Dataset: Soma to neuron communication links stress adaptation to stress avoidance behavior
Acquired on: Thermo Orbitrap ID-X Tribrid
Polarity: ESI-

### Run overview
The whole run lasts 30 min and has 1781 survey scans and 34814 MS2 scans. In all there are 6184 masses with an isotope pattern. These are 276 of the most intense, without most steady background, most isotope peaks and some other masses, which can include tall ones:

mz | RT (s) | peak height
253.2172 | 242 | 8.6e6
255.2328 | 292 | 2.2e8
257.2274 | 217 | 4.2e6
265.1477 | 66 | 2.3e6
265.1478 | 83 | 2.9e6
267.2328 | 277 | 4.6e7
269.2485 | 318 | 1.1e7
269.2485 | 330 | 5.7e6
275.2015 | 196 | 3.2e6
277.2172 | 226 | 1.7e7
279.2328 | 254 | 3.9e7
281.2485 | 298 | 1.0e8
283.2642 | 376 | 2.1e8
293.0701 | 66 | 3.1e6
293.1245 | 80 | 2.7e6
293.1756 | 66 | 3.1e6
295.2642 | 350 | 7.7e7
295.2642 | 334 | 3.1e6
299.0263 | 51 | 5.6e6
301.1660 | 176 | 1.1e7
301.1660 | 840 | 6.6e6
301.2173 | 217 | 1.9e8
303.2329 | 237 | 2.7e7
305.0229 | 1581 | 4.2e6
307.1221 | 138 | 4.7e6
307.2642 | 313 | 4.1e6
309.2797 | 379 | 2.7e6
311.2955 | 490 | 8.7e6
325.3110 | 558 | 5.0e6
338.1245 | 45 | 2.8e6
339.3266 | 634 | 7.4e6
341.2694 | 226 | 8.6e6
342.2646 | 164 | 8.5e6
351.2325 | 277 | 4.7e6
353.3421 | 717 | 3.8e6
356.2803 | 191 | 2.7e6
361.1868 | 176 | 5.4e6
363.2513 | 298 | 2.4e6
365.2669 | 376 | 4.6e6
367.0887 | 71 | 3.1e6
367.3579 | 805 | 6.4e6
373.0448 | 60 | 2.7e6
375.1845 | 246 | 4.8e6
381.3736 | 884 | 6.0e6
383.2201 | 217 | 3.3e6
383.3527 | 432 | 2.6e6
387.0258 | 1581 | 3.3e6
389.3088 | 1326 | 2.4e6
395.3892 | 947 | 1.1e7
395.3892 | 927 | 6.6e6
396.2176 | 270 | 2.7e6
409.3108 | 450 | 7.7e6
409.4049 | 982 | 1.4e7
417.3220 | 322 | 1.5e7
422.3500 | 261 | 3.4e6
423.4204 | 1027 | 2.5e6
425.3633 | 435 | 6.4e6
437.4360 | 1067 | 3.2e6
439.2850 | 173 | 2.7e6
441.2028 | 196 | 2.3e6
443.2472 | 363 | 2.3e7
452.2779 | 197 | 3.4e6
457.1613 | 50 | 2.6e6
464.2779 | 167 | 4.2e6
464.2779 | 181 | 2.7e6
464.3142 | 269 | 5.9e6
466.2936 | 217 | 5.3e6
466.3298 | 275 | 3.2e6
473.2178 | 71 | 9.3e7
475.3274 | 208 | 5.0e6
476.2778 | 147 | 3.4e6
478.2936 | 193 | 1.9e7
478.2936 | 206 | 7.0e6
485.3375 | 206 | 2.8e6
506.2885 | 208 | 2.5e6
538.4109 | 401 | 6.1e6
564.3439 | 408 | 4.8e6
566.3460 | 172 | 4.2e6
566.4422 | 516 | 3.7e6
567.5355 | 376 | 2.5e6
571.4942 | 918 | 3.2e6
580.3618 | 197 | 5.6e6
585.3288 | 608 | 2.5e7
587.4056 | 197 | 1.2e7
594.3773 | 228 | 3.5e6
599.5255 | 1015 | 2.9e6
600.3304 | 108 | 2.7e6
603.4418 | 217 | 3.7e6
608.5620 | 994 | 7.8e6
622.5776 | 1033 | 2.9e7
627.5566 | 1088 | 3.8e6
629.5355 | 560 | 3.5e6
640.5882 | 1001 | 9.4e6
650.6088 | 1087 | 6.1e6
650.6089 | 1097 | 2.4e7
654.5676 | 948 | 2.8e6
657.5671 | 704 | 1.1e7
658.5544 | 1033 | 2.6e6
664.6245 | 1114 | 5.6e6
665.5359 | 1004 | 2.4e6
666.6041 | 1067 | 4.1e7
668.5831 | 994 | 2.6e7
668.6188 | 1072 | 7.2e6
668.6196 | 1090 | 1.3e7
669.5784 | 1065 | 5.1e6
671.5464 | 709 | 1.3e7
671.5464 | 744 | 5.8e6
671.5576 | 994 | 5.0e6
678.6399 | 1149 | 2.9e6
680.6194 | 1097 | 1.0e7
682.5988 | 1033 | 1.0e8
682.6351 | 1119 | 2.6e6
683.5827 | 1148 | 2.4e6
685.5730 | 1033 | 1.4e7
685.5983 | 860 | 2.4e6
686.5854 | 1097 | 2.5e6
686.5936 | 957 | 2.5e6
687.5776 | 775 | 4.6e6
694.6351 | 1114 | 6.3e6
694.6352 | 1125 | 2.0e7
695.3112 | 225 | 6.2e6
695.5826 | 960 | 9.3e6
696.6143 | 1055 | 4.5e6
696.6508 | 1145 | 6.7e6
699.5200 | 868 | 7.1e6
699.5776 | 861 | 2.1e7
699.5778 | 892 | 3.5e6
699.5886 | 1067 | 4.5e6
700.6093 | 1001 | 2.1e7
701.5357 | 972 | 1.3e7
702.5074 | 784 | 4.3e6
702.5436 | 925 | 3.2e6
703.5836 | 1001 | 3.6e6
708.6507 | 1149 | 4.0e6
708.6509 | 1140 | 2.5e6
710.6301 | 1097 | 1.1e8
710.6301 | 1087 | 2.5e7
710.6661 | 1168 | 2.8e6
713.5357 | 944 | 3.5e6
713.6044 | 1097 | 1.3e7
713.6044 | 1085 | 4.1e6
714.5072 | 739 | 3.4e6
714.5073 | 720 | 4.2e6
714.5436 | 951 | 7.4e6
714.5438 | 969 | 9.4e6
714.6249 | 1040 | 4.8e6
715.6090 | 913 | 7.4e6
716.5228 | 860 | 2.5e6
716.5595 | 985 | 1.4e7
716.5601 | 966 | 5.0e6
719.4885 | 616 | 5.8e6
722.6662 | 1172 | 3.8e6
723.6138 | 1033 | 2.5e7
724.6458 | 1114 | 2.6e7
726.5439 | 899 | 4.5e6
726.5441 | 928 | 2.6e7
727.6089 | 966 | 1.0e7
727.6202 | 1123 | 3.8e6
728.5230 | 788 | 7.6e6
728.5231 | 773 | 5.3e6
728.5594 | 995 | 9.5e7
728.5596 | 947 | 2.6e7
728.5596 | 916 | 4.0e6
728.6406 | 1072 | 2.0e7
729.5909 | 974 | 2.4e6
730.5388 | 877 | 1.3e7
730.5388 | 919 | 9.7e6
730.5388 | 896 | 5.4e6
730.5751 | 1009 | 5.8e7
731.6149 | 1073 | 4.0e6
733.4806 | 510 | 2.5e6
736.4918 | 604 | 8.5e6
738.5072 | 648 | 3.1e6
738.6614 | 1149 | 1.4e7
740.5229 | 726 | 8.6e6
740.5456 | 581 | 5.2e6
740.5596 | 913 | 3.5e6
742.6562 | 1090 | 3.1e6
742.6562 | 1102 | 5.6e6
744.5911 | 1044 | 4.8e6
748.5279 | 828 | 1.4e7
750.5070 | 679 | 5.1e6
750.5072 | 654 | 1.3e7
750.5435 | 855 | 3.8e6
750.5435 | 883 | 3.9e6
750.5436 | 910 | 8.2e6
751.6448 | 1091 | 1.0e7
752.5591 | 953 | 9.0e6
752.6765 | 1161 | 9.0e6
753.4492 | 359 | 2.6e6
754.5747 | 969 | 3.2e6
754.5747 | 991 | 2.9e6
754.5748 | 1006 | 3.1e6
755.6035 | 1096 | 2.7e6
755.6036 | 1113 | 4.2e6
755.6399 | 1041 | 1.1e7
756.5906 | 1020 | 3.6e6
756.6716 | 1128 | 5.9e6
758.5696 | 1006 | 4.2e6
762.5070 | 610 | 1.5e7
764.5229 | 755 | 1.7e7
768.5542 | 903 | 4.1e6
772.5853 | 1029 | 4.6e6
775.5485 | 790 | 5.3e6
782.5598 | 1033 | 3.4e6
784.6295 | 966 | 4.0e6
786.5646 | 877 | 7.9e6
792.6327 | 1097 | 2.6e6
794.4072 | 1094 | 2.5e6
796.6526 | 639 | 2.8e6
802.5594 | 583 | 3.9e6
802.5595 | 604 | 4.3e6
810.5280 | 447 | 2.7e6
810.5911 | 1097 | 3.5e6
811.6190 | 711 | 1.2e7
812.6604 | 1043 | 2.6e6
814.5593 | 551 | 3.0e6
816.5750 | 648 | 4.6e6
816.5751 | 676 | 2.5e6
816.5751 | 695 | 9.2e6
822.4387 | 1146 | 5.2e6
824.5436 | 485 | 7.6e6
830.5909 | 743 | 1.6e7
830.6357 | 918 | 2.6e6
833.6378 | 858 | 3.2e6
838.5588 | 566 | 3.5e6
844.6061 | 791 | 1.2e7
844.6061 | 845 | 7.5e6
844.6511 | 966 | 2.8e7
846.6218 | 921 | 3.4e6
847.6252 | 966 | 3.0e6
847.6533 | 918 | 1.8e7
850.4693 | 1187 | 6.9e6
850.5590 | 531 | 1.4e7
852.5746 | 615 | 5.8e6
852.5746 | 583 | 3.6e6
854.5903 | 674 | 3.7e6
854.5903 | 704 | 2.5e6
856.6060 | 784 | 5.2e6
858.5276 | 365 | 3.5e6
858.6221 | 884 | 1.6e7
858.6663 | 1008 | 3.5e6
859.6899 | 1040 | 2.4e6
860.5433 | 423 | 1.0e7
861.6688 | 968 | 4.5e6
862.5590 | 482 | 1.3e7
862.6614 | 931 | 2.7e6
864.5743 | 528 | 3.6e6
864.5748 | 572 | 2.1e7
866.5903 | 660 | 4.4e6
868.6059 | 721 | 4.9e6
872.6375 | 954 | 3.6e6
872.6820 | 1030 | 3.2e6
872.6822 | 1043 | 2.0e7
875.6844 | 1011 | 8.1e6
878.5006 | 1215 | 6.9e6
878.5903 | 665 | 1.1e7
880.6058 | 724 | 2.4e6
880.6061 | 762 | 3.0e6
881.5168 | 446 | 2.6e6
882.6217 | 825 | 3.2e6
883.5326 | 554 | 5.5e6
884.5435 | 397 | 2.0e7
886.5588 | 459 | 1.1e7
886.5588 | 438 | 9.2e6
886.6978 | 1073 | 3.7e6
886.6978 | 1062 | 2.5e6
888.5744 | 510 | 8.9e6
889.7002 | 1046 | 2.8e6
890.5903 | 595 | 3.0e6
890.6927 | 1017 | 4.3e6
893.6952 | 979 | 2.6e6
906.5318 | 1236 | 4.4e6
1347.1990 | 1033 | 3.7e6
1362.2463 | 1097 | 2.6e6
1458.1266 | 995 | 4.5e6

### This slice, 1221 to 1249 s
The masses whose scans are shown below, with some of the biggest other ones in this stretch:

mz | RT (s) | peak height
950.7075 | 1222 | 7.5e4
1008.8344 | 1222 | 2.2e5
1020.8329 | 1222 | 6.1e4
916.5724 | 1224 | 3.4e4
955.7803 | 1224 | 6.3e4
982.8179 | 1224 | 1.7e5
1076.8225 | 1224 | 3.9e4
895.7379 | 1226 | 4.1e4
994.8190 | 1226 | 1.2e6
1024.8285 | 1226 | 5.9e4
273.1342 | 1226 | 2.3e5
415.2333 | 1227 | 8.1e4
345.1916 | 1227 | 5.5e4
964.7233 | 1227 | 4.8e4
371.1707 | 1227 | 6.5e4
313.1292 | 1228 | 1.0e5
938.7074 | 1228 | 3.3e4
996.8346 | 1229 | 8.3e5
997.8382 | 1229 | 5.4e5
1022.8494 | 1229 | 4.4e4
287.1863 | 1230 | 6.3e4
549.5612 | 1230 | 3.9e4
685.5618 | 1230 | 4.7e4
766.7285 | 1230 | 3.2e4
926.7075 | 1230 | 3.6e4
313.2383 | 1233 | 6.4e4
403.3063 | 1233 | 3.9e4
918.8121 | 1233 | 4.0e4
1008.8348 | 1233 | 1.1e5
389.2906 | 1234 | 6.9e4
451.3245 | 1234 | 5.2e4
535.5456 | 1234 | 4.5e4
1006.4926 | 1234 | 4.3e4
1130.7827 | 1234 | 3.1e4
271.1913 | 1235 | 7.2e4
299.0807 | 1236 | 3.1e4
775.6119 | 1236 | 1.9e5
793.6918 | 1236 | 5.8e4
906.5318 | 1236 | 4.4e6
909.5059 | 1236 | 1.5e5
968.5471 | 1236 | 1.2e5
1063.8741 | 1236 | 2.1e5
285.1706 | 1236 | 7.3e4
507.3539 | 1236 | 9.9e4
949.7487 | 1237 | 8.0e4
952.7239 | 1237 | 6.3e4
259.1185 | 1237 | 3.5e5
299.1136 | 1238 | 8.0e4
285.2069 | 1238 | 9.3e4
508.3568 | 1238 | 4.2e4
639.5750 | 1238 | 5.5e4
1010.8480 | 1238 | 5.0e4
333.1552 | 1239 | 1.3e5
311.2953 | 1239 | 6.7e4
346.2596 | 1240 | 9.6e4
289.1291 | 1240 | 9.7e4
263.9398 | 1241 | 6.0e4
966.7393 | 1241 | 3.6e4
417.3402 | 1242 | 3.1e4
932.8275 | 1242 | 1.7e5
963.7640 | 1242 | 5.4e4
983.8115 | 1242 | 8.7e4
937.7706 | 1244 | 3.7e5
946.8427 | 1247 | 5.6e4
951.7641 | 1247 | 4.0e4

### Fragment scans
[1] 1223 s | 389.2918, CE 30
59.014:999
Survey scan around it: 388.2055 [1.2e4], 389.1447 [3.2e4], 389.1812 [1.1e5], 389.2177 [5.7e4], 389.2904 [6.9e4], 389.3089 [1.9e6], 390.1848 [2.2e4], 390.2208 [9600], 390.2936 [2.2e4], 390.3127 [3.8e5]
Ion formula C21H41O6-; adduct and structure open. A better scan would help confirm this. The spectrum may be mixed.
Assigned peaks:
  59.014 C2H3O2-

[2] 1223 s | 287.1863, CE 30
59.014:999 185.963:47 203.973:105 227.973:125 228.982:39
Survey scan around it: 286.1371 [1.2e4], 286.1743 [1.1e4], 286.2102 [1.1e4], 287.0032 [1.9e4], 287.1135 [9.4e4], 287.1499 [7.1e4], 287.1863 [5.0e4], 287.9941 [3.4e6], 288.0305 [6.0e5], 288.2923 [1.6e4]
Best ion formula, uncertain: C15H27O5-. Another ion of the same compound would help confirm this. The spectrum may be mixed.
Assigned peaks:
  59.014 C2H3O2-

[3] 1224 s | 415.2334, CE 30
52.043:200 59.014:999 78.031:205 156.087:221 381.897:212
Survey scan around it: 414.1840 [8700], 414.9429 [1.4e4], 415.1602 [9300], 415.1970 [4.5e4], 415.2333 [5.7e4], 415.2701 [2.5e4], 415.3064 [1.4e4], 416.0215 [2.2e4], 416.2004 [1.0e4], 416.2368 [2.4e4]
Best ion formula, uncertain: C21H35O8-. The spectrum may be mixed.
Assigned peaks:
  59.014 C2H3O2-

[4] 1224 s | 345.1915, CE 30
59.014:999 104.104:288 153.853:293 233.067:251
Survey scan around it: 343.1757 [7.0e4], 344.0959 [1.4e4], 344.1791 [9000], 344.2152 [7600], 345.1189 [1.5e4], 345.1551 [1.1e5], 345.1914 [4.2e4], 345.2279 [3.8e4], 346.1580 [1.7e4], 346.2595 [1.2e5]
Best ion formula, uncertain: C17H29O7-. The spectrum may be mixed.
Assigned peaks:
  233.067 C9H13O7-
  59.014 C2H3O2-

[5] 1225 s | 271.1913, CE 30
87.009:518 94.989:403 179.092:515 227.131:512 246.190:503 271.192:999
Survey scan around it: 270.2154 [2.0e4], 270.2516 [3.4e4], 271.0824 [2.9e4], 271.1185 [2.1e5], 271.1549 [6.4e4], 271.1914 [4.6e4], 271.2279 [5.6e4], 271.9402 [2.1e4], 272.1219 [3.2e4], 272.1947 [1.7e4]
Best ion formula, uncertain: C15H27O4-. The spectrum may be mixed.

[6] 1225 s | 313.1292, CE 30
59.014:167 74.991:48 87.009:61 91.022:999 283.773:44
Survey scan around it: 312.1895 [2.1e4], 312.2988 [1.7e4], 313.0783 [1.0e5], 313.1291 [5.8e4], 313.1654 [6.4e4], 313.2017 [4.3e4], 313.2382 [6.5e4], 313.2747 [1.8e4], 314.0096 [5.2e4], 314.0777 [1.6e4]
Ion formula C15H21O7-; adduct and structure open. Another ion of the same compound would help confirm this. Much of the strong signal is not assigned to this ion. The spectrum may be mixed.

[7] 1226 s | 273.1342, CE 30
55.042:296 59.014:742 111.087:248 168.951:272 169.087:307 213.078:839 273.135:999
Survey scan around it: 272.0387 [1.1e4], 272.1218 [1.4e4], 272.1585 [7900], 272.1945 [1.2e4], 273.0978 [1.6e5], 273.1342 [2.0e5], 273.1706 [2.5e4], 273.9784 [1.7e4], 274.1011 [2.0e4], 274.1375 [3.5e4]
Best ion formula, uncertain: C13H21O6-.
Assigned peaks:
  273.135 C13H21O6- precursor
  213.078 C10H13O5-
  169.087 C9H13O3-
  59.014 C2H3O2-

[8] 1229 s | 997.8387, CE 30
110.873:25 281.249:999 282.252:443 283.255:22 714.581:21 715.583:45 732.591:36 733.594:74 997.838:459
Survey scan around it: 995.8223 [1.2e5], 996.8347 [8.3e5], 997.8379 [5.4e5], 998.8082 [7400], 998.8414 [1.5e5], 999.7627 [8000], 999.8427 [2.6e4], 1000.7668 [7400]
[M-H]- of C59H116NO8P; a weak lead is CCCCCCC=CCCCCCCCCCC(=O)OC(COCCCCCCCCCCCCCCCCCCCCCC)COP(=O)(O)OCCNC(=O)CCCCCCCCCCCCC or something close to it. Likely class: Glycerophospholipids. What was isolated is the M+1 isotope of that ion.

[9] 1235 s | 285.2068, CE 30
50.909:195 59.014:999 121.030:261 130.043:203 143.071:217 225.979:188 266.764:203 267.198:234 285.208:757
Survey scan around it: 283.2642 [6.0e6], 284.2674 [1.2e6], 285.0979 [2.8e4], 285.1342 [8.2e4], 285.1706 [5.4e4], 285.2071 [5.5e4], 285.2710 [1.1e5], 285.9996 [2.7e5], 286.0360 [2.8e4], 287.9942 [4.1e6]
Ion formula C16H29O4-; adduct and structure open.
Assigned peaks:
  285.208 C16H29O4- precursor
  143.071 C7H11O3-
  121.030 C7H5O2-
  59.014 C2H3O2-

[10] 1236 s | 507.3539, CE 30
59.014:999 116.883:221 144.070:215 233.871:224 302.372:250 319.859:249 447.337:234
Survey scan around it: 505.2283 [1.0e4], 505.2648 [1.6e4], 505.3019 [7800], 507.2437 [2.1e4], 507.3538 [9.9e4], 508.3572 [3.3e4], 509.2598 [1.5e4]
Tentative formulas, best first: C26H51O9- 0.19.

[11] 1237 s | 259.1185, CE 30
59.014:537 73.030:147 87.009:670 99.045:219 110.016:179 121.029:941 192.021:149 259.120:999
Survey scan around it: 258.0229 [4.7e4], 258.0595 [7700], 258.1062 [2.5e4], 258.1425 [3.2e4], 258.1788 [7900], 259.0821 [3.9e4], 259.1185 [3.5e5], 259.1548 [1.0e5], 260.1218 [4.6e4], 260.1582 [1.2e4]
Ion formula C12H19O6-; adduct and structure open.
Assigned peaks:
  259.120 C12H19O6- precursor
  121.029 C7H5O2-
  99.045 C5H7O2-
  87.009 C3H3O3-
  73.030 C3H5O2-
  59.014 C2H3O2-

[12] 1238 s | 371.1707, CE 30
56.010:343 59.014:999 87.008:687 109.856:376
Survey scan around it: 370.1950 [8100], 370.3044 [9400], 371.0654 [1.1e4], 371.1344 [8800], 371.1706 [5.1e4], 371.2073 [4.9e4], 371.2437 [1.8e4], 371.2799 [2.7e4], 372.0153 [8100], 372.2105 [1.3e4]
Ion formula C18H27O8-; adduct and structure open.
Assigned peaks:
  87.008 C3H3O3-
  59.014 C2H3O2-

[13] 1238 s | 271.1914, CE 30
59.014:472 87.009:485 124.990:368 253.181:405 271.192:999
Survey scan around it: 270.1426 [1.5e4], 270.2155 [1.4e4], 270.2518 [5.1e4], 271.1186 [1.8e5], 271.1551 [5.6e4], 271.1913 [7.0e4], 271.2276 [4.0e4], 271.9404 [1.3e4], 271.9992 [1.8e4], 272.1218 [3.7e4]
Ion formula C15H27O4-; adduct and structure open.
Assigned peaks:
  271.192 C15H27O4- precursor
  253.181 C15H25O3-
  87.009 C3H3O3-
  59.014 C2H3O2-

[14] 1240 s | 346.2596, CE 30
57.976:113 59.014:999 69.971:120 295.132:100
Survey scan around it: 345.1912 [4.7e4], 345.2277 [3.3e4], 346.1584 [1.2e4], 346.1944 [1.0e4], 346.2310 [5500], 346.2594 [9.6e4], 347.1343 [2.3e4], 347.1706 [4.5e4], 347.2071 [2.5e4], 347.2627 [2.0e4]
Ion formula C18H36NO5-; adduct and structure open.
Assigned peaks:
  59.014 C2H3O2-

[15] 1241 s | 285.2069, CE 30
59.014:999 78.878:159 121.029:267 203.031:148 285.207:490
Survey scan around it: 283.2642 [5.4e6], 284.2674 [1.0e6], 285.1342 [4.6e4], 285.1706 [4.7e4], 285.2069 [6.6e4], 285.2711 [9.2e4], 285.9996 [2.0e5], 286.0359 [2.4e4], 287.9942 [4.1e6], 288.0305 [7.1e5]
Ion formula C16H29O4-; adduct and structure open.
Assigned peaks:
  285.207 C16H29O4- precursor
  121.029 C7H5O2-
  59.014 C2H3O2-

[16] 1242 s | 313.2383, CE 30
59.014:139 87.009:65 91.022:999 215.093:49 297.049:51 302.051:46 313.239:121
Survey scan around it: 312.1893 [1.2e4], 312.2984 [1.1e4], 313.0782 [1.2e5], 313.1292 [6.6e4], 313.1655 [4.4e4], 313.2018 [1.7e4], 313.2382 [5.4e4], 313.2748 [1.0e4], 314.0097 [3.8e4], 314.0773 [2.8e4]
Best ion formula, uncertain: C18H33O4-. A better scan would help confirm this. Much of the strong signal is not assigned to this ion. The spectrum may be mixed.

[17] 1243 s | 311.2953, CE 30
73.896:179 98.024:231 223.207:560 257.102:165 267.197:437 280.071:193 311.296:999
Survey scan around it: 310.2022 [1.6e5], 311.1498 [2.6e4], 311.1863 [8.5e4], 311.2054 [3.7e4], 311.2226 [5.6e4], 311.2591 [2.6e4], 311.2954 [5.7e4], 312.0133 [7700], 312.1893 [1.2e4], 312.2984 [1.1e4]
Likely formula C20H40O2 ([M-H]-, ion C20H39O2-). The spectrum may be mixed.

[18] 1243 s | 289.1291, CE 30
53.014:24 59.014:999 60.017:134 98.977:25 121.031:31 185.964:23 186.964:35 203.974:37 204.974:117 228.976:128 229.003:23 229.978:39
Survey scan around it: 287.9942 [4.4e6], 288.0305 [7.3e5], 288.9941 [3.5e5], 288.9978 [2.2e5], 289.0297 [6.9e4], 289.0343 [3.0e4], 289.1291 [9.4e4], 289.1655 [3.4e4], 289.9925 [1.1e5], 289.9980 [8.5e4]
Ion formula C13H21O7-; adduct and structure open. Another ion of the same compound would help confirm this.
Assigned peaks:
  59.014 C2H3O2-

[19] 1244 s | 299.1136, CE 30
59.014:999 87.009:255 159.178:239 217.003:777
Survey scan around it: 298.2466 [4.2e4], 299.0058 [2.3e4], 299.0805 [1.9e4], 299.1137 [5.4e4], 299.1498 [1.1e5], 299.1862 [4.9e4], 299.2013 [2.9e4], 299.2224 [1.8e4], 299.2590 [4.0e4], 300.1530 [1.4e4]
Best ion formula, uncertain: C14H19O7-. The spectrum may be mixed.
Assigned peaks:
  87.009 C3H3O3-
  59.014 C2H3O2-

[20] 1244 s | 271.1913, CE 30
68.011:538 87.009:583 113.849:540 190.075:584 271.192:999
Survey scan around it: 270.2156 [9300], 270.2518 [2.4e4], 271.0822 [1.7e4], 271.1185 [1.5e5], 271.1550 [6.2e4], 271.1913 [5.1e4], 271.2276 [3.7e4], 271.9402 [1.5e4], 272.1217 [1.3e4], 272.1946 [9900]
Best ion formula, uncertain: C15H27O4-. The spectrum may be mixed.

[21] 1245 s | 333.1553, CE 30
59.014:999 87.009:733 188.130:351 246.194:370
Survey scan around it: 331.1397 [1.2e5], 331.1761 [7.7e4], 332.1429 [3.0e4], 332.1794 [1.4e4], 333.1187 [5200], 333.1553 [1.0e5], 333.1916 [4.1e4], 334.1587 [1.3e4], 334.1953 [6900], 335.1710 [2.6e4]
Ion formula C15H25O8-; adduct and structure open.
Assigned peaks:
  87.009 C3H3O3-
  59.014 C2H3O2-

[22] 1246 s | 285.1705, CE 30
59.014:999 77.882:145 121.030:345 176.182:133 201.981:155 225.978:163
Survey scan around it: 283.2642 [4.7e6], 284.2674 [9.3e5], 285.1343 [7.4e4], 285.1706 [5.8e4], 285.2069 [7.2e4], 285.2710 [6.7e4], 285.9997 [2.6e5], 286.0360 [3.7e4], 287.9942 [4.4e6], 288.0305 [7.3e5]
Best ion formula, uncertain: C15H25O5-. The spectrum may be mixed.
Assigned peaks:
  121.030 C7H5O2-
  59.014 C2H3O2-

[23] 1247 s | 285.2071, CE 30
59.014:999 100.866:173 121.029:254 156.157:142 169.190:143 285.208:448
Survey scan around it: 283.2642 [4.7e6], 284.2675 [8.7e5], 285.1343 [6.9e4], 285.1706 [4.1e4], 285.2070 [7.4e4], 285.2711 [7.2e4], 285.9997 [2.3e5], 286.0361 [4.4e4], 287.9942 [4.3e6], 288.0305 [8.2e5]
Ion formula C16H29O4-; adduct and structure open.
Assigned peaks:
  285.208 C16H29O4- precursor
  121.029 C7H5O2-
  59.014 C2H3O2-

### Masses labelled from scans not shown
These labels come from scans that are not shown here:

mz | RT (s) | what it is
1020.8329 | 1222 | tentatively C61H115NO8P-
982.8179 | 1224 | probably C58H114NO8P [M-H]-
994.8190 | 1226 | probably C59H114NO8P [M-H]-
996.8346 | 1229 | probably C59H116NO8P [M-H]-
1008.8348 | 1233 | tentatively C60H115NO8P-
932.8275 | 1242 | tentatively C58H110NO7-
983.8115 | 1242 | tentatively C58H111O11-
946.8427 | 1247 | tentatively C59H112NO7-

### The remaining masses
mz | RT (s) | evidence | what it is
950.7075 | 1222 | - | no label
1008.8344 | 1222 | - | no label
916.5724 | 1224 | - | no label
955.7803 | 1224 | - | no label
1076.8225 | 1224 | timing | probably [M-H+CH3COONa]- of the molecule that gives 994.8190 (C59H114NO8P)
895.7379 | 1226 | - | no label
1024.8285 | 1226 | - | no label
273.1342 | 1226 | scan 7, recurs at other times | tentatively C13H21O6- (perhaps background, or a peak's tail)
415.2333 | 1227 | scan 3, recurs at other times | tentatively C21H35O8- (the spectrum may be mixed) (perhaps background, or a peak's tail)
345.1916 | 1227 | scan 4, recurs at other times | tentatively C17H29O7- (the spectrum may be mixed) (perhaps background, or a peak's tail)
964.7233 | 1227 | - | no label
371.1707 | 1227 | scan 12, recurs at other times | C18H27O8- (perhaps background, or a peak's tail)
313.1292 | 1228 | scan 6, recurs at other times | probably C15H21O7- (the spectrum may be mixed) (perhaps background, or a peak's tail)
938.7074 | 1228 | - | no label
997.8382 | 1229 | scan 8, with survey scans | probably an isotope peak of 996.8346
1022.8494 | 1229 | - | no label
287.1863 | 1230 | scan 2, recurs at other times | tentatively C15H27O5- (the spectrum may be mixed) (perhaps background, or a peak's tail)
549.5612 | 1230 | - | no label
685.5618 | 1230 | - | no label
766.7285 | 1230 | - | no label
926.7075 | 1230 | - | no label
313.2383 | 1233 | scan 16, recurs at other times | tentatively C18H33O4- (the spectrum may be mixed) (perhaps background, or a peak's tail)
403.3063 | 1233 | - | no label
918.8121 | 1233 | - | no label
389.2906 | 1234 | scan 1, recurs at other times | probably C21H41O6- (the spectrum may be mixed) (perhaps background, or a peak's tail)
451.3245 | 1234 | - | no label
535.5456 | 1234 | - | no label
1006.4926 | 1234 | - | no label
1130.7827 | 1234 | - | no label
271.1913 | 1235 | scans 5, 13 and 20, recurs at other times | tentatively C15H27O4- (the spectrum may be mixed) (perhaps background, or a peak's tail)
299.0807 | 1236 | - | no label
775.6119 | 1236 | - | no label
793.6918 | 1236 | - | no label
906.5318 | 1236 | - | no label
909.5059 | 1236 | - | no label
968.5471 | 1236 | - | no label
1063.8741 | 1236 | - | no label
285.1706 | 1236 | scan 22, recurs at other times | tentatively C15H25O5- (the spectrum may be mixed) (perhaps background, or a peak's tail)
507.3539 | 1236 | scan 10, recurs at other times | no label (perhaps background, or a peak's tail)
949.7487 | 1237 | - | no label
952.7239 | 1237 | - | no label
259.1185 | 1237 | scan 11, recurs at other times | C12H19O6- (perhaps background, or a peak's tail)
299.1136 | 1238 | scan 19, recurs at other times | tentatively C14H19O7- (the spectrum may be mixed) (perhaps background, or a peak's tail)
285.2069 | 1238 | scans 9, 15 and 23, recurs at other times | C16H29O4- (perhaps background, or a peak's tail)
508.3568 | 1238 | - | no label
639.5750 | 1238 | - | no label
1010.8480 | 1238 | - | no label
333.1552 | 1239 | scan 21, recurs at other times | C15H25O8- (perhaps background, or a peak's tail)
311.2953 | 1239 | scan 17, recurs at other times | probably C20H40O2 [M-H]- (the spectrum may be mixed) (perhaps background, or a peak's tail)
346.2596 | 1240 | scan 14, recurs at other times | C18H36NO5- (perhaps background, or a peak's tail)
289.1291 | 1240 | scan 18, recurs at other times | probably C13H21O7- (perhaps background, or a peak's tail)
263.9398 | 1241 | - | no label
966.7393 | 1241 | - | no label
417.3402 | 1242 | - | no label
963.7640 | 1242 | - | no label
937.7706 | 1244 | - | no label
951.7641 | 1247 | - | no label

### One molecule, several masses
- At 1226 s, 2 masses probably come from one molecule, C59H114NO8P: 994.8190 [M-H]- and 1076.8225 [M-H+CH3COONa]-.